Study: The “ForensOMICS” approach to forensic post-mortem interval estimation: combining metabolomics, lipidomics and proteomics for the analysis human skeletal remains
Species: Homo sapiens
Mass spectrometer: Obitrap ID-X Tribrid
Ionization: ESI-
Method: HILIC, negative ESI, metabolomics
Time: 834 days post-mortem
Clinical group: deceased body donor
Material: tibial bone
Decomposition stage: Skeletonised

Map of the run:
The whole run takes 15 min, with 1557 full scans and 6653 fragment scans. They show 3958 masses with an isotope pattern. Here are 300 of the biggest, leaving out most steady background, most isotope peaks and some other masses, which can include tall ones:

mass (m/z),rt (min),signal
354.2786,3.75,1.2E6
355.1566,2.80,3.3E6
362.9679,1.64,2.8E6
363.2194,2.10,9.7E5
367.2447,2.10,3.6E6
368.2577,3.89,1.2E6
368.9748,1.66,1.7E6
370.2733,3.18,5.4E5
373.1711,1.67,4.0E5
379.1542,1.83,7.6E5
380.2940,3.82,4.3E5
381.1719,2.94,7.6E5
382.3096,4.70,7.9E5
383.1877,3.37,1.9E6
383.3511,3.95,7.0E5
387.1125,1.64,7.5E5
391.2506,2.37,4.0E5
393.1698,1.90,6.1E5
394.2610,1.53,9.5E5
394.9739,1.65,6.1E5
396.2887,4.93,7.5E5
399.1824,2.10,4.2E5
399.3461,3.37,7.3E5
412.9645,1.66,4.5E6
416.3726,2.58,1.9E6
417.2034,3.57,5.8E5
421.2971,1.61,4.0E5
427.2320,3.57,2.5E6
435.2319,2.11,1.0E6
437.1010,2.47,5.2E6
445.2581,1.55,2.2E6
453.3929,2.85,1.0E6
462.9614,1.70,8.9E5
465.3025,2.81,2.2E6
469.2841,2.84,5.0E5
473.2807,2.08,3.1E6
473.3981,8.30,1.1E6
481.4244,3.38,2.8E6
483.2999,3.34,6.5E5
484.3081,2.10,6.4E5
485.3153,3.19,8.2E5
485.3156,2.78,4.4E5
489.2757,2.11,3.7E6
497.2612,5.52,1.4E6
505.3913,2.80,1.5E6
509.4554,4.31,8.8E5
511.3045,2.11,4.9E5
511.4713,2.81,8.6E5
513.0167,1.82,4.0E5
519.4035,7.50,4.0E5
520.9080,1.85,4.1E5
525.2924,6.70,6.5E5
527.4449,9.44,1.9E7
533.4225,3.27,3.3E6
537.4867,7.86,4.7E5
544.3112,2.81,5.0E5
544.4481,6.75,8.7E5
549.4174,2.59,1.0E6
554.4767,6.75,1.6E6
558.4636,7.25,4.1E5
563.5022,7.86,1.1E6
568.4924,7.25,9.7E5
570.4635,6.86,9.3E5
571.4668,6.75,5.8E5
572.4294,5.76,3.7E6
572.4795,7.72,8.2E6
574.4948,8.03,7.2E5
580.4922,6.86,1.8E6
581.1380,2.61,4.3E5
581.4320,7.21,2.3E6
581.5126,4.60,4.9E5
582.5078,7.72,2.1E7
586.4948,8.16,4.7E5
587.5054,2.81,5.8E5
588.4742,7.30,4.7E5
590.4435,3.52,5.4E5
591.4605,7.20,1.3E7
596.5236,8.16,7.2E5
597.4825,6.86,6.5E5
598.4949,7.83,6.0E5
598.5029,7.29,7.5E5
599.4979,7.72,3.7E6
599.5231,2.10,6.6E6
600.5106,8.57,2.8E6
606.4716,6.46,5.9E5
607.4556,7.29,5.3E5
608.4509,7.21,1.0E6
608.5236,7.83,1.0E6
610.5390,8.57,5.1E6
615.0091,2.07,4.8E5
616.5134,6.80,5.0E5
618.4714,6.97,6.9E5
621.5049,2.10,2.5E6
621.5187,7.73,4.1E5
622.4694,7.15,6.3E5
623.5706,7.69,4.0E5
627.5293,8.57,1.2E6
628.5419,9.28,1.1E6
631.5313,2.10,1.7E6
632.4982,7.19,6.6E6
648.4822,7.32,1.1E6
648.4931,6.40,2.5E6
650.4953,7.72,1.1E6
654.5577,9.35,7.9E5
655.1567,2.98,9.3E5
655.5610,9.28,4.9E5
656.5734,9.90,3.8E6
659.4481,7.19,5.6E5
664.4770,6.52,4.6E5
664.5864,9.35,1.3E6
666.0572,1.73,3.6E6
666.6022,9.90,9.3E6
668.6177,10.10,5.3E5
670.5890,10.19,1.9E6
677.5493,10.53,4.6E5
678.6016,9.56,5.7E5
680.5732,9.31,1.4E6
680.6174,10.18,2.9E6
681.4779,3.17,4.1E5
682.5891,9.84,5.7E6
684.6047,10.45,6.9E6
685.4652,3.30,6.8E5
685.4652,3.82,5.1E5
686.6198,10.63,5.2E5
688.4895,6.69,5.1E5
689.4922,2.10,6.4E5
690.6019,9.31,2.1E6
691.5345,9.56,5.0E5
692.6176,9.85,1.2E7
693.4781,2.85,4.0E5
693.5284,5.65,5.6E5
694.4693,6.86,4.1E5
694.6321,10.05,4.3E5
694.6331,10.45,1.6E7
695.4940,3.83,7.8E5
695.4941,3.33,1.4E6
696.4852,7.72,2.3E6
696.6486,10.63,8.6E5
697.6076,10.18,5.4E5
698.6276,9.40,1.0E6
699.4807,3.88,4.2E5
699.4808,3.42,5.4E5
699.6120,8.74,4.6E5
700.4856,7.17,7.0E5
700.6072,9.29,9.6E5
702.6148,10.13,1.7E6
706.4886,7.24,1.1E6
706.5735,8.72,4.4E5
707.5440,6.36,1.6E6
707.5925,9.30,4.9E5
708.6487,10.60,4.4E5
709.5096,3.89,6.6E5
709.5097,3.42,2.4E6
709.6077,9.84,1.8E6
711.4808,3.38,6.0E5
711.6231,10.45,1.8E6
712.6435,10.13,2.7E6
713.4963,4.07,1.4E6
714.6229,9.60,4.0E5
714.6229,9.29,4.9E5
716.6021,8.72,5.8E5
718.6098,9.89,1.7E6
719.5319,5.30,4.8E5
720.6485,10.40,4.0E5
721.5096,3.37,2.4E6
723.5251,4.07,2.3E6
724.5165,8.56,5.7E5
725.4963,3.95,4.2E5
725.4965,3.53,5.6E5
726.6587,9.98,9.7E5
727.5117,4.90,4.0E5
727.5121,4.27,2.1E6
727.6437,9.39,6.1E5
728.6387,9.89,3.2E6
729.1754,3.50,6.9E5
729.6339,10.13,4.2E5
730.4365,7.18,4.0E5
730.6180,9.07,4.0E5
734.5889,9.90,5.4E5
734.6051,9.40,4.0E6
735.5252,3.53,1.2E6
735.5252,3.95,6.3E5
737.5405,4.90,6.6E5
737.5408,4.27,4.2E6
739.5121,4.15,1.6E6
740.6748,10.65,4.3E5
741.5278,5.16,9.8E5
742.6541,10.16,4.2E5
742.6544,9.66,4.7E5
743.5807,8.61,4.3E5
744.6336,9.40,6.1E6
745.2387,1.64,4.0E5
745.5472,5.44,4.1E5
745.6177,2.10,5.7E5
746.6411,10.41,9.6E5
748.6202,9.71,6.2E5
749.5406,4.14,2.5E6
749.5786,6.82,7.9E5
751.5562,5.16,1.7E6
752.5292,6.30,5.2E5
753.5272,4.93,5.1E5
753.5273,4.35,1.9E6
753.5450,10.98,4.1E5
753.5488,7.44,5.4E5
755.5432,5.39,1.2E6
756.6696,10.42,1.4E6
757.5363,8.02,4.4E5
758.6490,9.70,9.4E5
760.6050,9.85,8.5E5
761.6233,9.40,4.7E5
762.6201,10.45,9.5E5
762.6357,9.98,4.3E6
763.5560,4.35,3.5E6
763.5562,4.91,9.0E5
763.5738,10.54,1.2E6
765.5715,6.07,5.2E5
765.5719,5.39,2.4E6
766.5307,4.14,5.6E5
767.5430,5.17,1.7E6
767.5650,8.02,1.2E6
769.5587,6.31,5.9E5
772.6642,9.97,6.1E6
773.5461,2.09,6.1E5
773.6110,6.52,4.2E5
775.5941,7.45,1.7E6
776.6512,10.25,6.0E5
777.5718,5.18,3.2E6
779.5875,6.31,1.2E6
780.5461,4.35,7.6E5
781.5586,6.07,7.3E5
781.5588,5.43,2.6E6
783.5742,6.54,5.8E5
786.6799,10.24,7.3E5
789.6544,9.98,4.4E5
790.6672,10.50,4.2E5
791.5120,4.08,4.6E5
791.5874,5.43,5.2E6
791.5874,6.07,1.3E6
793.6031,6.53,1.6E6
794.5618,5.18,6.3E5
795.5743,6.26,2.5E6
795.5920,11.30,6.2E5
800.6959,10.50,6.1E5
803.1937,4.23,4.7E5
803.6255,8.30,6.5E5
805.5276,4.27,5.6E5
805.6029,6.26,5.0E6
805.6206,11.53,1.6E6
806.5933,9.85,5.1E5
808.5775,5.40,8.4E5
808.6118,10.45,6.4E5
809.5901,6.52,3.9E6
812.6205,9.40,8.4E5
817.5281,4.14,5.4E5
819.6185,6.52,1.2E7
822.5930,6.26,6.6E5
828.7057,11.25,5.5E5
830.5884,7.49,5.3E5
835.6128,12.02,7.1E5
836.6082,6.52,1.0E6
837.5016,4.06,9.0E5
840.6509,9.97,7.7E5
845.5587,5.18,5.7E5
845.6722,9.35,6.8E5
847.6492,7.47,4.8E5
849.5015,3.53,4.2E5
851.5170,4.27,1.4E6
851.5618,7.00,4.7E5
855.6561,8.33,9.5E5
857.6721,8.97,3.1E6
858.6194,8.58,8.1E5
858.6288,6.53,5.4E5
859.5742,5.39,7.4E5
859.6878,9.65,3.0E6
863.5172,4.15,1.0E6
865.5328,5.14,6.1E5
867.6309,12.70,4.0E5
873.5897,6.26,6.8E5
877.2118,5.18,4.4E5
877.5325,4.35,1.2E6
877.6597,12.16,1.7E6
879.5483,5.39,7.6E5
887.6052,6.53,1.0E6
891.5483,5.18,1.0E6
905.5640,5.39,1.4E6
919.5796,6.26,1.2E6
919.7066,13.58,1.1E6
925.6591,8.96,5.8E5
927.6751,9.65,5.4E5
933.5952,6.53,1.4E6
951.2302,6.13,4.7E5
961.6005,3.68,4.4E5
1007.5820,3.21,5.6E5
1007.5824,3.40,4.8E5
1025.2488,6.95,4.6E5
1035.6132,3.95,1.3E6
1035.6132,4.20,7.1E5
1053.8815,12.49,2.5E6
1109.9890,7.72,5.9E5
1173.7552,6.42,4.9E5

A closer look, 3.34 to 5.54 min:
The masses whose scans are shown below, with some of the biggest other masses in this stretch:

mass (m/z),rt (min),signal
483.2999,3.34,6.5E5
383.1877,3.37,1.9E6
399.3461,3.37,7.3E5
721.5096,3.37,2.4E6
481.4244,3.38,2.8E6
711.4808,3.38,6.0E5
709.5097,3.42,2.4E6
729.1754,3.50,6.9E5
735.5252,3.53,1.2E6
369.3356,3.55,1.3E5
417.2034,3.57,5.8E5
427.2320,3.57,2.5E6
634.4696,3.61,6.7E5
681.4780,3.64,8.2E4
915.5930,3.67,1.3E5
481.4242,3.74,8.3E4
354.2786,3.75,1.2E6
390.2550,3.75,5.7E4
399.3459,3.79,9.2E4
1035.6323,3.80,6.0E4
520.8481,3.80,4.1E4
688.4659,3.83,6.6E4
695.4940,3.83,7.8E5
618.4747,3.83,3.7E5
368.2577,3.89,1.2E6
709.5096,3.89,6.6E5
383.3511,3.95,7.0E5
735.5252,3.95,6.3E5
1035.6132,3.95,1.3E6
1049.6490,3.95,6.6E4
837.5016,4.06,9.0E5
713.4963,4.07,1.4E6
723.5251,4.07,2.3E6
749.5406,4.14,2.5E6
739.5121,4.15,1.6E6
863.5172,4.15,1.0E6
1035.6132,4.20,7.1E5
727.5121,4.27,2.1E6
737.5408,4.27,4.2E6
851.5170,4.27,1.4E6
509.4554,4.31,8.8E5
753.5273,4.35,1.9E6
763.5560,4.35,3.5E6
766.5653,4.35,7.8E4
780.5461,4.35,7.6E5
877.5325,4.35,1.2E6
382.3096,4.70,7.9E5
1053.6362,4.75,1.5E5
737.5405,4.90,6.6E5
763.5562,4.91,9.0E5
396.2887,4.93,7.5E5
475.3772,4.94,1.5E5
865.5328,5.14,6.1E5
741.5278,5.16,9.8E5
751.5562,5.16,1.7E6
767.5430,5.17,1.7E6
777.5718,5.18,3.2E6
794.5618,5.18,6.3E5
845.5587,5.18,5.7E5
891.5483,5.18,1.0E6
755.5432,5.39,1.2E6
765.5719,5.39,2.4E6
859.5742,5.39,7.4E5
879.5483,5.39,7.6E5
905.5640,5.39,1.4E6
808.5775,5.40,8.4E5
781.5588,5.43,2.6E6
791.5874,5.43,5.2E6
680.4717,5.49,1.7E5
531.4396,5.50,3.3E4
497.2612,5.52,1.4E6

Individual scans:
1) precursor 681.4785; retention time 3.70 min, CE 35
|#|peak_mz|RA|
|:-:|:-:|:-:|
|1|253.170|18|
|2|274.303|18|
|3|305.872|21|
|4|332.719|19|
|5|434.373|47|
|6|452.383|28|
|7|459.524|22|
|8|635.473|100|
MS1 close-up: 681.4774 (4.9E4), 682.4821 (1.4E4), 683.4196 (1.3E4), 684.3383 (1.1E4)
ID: Mass differences fit CH2O2 to 635.473.

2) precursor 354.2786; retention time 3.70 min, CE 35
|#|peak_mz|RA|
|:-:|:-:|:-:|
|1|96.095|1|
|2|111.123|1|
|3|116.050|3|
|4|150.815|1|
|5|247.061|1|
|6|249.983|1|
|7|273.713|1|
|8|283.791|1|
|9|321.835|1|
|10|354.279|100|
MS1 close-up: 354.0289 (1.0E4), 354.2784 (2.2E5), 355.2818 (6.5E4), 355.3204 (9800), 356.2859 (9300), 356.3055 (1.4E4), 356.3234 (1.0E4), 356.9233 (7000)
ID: Composition C24H36NO-; not identified further. This scan alone may not settle the call.

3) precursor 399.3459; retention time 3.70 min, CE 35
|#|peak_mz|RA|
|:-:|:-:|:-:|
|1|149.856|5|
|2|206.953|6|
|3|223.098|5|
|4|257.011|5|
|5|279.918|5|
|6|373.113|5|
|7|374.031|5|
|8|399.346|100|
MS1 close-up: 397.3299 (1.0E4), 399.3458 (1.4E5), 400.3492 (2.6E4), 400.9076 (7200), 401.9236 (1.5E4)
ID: Composition C24H47O4-; not identified further. This scan alone may not settle the call.

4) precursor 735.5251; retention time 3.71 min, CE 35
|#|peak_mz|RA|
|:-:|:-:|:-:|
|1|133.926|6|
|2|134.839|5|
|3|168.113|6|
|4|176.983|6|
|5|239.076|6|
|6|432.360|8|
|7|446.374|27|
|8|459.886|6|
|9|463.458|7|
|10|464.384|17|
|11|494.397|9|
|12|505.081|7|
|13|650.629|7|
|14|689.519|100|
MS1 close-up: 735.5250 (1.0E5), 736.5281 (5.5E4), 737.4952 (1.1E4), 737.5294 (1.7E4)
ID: Mass differences fit CH2O2 to 689.519. Ranked ion formulas (unconfirmed): C40H71N4O8- 0.28.

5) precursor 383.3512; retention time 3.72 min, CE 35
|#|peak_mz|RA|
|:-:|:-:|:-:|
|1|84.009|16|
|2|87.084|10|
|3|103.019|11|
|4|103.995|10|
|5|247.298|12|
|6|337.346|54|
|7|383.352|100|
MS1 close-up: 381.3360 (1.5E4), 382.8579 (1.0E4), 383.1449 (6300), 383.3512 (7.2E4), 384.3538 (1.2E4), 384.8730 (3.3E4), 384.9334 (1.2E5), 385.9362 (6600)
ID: Tentative composition C24H47O3-.

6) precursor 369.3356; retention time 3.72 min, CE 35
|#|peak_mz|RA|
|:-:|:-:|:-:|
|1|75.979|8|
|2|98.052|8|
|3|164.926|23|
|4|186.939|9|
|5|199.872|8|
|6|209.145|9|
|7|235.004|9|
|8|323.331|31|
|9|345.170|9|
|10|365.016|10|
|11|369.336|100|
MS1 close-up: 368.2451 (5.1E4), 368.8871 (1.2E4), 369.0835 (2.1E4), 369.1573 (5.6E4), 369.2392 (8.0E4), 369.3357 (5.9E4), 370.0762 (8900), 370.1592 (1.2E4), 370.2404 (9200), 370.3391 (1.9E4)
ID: Composition C23H45O3-; not identified further. This scan alone may not settle the call. The spectrum may be mixed.

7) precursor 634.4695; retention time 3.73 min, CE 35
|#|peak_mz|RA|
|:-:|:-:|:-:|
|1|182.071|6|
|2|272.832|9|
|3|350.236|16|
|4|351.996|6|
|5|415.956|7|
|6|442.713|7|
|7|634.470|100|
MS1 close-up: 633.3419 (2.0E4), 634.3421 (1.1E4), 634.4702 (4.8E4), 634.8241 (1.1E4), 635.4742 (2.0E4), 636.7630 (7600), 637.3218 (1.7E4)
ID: Tentative composition C34H68NO7S-. This ion alone may not settle the call.

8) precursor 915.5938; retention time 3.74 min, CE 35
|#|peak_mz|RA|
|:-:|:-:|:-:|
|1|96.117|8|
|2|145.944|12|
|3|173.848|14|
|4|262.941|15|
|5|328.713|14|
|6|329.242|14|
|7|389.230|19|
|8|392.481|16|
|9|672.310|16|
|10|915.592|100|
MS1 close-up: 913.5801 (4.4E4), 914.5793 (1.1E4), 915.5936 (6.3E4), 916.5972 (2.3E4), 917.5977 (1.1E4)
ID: Tentative composition C56H83O10-. This ion alone may not settle the call.

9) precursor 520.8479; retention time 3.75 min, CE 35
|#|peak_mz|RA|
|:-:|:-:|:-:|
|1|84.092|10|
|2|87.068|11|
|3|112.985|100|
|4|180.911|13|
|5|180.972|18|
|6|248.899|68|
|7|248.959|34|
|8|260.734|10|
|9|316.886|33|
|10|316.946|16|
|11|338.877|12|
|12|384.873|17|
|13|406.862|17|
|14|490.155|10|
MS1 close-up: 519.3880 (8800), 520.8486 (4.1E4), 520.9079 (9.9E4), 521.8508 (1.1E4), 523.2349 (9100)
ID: Likely inorganic or metal-containing ion. (p = 0.80) The spectrum may be mixed.

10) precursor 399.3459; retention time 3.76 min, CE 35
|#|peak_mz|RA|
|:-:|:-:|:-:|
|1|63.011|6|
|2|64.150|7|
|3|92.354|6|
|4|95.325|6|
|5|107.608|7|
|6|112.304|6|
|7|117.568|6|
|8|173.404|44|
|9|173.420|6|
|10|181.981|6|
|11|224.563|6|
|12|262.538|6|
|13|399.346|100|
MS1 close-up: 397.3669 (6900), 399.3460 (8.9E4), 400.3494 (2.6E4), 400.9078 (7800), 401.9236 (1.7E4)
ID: Composition C24H47O4-; not identified further. This scan alone may not settle the call.

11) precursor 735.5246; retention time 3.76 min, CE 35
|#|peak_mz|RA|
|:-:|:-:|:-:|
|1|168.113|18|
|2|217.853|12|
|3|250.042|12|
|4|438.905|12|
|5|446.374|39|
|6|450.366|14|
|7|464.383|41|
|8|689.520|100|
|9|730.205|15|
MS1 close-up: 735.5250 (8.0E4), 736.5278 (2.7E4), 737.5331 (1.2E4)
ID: Mass differences fit CH2O2 to 689.520.

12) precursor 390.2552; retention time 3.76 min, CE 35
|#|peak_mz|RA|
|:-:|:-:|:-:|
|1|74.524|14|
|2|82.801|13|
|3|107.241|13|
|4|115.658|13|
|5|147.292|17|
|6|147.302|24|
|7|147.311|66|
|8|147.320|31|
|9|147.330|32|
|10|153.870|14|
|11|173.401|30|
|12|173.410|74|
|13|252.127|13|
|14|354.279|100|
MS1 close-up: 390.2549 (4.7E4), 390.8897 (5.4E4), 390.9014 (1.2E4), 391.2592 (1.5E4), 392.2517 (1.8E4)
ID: Composition C24H37ClNO-; not identified further. This ion alone may not settle the call. Some main peaks are unassigned, so the spectrum may be mixed. The spectrum may be mixed.

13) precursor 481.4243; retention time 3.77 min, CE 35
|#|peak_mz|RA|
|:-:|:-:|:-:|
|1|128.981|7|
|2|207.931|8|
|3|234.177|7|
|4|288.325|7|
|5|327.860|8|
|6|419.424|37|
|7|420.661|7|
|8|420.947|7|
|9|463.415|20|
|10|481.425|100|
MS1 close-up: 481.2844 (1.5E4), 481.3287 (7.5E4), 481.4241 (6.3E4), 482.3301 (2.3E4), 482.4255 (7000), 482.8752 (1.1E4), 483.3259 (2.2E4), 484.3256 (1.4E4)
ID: Tentative composition C30H57O4-. (p = 0.65) The spectrum may be mixed.
Possible structures for C30H58O4 [M-H]- (probability): Equisetolic acid, O=C(O)CCCCCCCCCCCCCCCCCCCCCCCCCCCCC(=O)O (0.31); 13,14-Dimethyloctacosanedioic acid, CC(CCCCCCCCCCCCCC(=O)O)C(C)CCCCCCCCCCCC(=O)O (0.08); 2-ethyl-2,3-dihexylhexadecanedioic acid, CCCCCCC(CCCCCCCCCCCCC(=O)O)C(CC)(CCCCCC)C(=O)O (0.06); something else (0.55)
Peak assignments: m/z 419.424 C29H55O- (loss of CH2O3); m/z 463.415 C30H55O3- (loss of H2O); m/z 481.425 C30H57O4- (precursor)

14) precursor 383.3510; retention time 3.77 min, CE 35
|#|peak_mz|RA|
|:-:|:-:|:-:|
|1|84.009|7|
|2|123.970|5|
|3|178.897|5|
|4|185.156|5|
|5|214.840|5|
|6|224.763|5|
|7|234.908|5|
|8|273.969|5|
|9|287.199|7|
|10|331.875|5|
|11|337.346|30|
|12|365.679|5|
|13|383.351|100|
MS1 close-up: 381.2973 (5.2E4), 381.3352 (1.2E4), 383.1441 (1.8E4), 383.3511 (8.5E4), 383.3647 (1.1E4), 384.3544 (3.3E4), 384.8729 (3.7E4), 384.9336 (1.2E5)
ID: Composition C24H47O3-; not identified further. This scan alone may not settle the call.

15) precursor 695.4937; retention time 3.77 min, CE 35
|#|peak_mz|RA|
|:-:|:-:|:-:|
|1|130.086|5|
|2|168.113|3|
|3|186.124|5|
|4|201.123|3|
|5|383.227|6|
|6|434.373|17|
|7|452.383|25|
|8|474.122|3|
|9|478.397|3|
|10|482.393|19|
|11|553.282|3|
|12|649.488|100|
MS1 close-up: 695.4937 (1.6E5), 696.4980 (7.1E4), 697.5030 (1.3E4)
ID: Tentative composition C37H67N4O8-. (p = 0.62).
Peak assignments: m/z 130.086 C6H12NO2-; m/z 186.124 C8H16N3O2-; m/z 383.227 C18H31N4O5-; m/z 434.373 C26H48N3O2-; m/z 452.383 C26H50N3O3-; m/z 482.393 C27H52N3O4-; m/z 649.488 C36H65N4O6- (loss of CH2O2)

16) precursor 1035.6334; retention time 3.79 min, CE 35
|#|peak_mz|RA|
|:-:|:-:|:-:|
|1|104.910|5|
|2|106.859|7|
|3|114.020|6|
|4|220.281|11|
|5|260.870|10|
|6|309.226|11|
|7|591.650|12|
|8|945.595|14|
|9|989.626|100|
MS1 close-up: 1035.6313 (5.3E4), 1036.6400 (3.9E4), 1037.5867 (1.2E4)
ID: Mass differences fit CH2O2 to 989.626.

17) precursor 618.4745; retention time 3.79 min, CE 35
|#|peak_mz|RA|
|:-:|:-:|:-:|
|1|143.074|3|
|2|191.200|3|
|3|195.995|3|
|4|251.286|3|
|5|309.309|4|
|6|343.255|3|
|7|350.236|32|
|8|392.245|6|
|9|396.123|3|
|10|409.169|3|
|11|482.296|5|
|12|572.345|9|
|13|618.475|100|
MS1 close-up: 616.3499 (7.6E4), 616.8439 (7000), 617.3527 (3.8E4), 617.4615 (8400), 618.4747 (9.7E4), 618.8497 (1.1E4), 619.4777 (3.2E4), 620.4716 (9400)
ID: Tentative composition C34H68NO6S-. (p = 0.76). Likely class: Fatty Acyls. This scan alone may not settle the call.
Peak assignments: m/z 350.236 C17H36NO4S-; m/z 392.245 C19H38NO5S-; m/z 618.475 C34H68NO6S- (precursor)

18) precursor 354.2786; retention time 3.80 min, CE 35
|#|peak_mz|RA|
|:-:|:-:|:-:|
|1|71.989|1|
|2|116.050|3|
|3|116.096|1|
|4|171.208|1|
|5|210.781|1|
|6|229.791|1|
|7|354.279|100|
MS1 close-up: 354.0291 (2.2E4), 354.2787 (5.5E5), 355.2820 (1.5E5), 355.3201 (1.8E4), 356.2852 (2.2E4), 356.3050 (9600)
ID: C24H36NO-; most likely C24H37NO as [M-H]-. No structure assigned. This scan alone may not settle the call. (p = 0.88).
Peak assignments: m/z 116.050 C8H6N-; m/z 354.279 C24H36NO- (precursor)

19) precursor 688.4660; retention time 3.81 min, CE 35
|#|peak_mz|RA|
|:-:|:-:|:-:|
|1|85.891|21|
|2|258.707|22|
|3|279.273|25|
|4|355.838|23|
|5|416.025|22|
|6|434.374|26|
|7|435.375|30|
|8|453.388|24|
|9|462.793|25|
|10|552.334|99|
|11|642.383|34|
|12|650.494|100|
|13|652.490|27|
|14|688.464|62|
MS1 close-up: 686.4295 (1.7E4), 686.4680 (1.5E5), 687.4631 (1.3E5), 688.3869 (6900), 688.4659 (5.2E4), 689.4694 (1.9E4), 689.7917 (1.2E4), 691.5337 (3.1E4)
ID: Mass differences fit HCl to 652.490.

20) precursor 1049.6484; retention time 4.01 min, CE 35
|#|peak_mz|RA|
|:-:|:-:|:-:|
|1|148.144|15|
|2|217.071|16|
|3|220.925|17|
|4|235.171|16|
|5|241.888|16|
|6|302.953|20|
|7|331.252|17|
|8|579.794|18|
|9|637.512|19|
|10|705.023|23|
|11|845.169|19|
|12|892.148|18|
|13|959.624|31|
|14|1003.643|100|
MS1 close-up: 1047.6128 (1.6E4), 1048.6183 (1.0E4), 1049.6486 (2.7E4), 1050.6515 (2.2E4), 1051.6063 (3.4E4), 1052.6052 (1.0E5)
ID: Mass differences fit CH2O2 to 1003.643.

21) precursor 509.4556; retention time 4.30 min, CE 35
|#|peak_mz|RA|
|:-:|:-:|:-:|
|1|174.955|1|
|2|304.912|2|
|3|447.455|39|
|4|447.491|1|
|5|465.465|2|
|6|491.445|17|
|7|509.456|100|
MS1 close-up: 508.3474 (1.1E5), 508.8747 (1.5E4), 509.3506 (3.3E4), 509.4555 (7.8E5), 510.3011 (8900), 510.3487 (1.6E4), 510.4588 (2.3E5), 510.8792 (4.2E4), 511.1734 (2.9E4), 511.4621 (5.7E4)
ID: C32H61O4-; most likely C32H62O4 as [M-H]-. No structure assigned. (p = 0.97). Likely class: Fatty Acyls.
Possible structures for C32H62O4 [M-H]- (probability): dotriacontanedioic acid, O=C(O)CCCCCCCCCCCCCCCCCCCCCCCCCCCCCCC(=O)O (0.30); 15,16-dimethyltriacontanedioic acid, CC(CCCCCCCCCCCCCC(=O)O)C(C)CCCCCCCCCCCCCC(=O)O (0.04); something else (0.66)
Peak assignments: m/z 447.455 C31H59O- (loss of CH2O3); m/z 465.465 C31H61O2- (loss of CO2); m/z 491.445 C32H59O3- (loss of H2O); m/z 509.456 C32H61O4- (precursor)

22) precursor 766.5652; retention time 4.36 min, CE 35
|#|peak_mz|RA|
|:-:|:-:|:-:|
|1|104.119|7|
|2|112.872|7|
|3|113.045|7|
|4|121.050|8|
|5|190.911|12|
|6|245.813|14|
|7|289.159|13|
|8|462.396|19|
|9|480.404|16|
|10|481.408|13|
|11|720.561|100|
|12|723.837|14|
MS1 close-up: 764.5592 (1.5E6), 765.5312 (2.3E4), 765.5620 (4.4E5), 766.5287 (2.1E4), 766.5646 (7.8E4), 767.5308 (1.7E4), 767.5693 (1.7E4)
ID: Mass differences fit CH2O2 to 720.561.

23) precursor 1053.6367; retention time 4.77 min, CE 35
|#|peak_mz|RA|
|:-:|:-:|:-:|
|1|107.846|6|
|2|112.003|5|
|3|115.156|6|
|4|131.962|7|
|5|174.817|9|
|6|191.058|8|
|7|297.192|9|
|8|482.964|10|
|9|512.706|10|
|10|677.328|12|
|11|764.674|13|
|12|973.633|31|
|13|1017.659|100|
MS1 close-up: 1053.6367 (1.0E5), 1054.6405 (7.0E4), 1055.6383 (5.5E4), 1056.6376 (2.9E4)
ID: Mass differences fit HCl to 1017.659.

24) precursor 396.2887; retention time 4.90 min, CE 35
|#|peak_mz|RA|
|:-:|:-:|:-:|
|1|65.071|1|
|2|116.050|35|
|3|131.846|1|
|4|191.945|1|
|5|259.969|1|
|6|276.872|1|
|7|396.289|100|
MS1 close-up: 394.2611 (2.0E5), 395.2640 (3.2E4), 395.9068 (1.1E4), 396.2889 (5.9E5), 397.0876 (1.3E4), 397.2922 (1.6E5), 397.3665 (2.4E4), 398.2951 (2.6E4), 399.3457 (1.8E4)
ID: Ranked ion formulas (unconfirmed): C19H43NO5P- 0.36; C26H38NO2- 0.36.

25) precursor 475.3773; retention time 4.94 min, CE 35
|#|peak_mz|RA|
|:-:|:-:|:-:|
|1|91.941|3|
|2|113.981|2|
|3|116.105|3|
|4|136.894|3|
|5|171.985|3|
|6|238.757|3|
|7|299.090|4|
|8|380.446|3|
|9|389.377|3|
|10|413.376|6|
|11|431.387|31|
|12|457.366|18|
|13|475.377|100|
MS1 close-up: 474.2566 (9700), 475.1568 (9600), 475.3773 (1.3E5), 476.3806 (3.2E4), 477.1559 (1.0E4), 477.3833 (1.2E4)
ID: C30H51O4-; most likely C30H52O4 as [M-H]-. No structure assigned. (p = 0.95).
Peak assignments: m/z 389.377 C27H49O- (loss of C3H2O3); m/z 413.376 C29H49O- (loss of CH2O3); m/z 431.387 C29H51O2- (loss of CO2); m/z 457.366 C30H49O3- (loss of H2O); m/z 475.377 C30H51O4- (precursor)

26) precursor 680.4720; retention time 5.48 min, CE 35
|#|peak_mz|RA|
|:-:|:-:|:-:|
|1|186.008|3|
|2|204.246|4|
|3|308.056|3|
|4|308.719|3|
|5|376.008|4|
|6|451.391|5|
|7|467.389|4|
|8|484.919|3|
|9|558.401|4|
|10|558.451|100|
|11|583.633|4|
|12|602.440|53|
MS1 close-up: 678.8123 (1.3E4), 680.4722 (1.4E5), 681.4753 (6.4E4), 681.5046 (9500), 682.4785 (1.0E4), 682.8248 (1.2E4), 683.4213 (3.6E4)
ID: Ranked ion formulas (unconfirmed): C38H66NO9- 0.74; C35H70NO9S- 0.11. Top candidate: [M-H]- of C38H67NO9. Under C38H66NO9-: fragment formulas: 602.440 C36H60NO6-, 558.451 C35H60NO4-, 451.391 C32H51O-.

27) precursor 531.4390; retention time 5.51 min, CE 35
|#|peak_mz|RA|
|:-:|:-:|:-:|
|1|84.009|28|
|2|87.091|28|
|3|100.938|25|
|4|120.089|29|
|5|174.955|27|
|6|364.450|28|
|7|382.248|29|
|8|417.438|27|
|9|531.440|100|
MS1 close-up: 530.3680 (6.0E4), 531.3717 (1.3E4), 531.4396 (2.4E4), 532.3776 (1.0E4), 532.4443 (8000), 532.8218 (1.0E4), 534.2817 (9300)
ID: Tentative composition C34H59O4-. This scan alone may not settle the call. Some main peaks are unassigned, so the spectrum may be mixed.

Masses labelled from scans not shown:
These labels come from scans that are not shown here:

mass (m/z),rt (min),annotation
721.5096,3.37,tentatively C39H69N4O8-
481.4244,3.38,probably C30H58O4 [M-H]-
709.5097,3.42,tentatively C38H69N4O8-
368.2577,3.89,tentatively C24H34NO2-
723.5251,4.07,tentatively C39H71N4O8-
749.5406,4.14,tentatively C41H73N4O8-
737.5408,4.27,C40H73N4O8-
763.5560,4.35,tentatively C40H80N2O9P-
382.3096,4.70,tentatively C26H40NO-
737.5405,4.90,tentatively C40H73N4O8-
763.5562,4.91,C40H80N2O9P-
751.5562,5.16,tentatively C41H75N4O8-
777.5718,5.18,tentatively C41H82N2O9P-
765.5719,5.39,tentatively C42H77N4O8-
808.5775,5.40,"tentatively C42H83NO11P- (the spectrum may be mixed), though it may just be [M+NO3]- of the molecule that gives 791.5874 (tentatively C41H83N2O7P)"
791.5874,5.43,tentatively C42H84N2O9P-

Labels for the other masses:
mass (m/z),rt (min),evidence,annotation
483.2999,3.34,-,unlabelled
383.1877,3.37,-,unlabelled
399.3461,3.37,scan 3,probably C24H47O4-
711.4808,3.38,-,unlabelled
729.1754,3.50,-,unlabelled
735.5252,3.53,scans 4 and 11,unlabelled
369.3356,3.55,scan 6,probably C23H45O3- (the spectrum may be mixed)
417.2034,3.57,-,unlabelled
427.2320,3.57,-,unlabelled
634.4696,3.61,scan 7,tentatively C34H68NO7S-
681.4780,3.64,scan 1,unlabelled
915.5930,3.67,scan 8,tentatively C56H83O10-
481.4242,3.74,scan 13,tentatively C30H57O4- (the spectrum may be mixed)
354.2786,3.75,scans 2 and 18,probably C24H37NO [M-H]-
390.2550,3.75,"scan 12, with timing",probably [M+Cl]- of the molecule that gives 354.2786 (C24H37NO)
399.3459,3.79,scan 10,probably C24H47O4-
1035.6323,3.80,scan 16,unlabelled
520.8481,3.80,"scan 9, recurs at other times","probably an inorganic or metal-containing ion (perhaps background, or a peak's tail)"
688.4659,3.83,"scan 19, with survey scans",probably an isotope peak of 685.4652
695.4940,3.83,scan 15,tentatively C37H67N4O8-
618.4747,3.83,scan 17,tentatively C34H68NO6S-
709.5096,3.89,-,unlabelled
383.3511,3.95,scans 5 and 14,tentatively C24H47O3-
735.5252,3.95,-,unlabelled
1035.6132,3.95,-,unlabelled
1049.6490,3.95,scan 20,unlabelled
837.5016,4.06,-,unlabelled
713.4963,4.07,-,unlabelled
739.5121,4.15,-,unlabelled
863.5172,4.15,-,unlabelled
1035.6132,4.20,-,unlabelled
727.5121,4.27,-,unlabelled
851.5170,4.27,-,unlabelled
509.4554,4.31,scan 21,probably C32H62O4 [M-H]-
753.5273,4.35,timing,probably [M+Cl]- of the molecule that gives 763.5560 (tentatively C39H79N2O7P)
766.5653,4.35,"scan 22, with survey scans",probably an isotope peak of 763.5560
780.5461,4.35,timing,probably [M+NO3]- of the molecule that gives 763.5560 (tentatively C39H79N2O7P)
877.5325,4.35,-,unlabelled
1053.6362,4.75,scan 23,unlabelled
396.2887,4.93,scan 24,unlabelled
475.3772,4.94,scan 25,probably C30H52O4 [M-H]-
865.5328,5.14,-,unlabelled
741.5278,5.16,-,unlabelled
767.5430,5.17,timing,probably [M+Cl]- of the molecule that gives 777.5718 (tentatively C40H81N2O7P)
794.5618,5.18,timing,probably [M+NO3]- of the molecule that gives 777.5718 (tentatively C40H81N2O7P)
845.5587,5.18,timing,probably [M+HCOO+HCOONa]- of the molecule that gives 777.5718 (tentatively C40H81N2O7P)
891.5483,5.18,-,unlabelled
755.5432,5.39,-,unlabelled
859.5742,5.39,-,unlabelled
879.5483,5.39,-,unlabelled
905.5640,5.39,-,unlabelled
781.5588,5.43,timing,probably [M+Cl]- of the molecule that gives 791.5874 (tentatively C41H83N2O7P)
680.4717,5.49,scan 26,unlabelled
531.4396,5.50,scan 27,tentatively C34H59O4- (the spectrum may be mixed)
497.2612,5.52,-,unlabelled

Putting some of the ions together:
- At 3.75 min, 2 masses probably come from one molecule, C24H37NO: 354.2786 [M-H]- and 390.2550 [M+Cl]-.
- At 4.35 min, 3 masses probably come from one molecule, C39H79N2O7P: 763.5560 [M+HCOO]-, 753.5273 [M+Cl]- and 780.5461 [M+NO3]-.
- At 5.18 min, 4 masses probably come from one molecule, C40H81N2O7P: 777.5718 [M+HCOO]-, 767.5430 [M+Cl]-, 794.5618 [M+NO3]- and 845.5587 [M+HCOO+HCOONa]-.
- At 5.43 min, 2 masses probably come from one molecule, C41H83N2O7P: 791.5874 [M+HCOO]- and 781.5588 [M+Cl]-.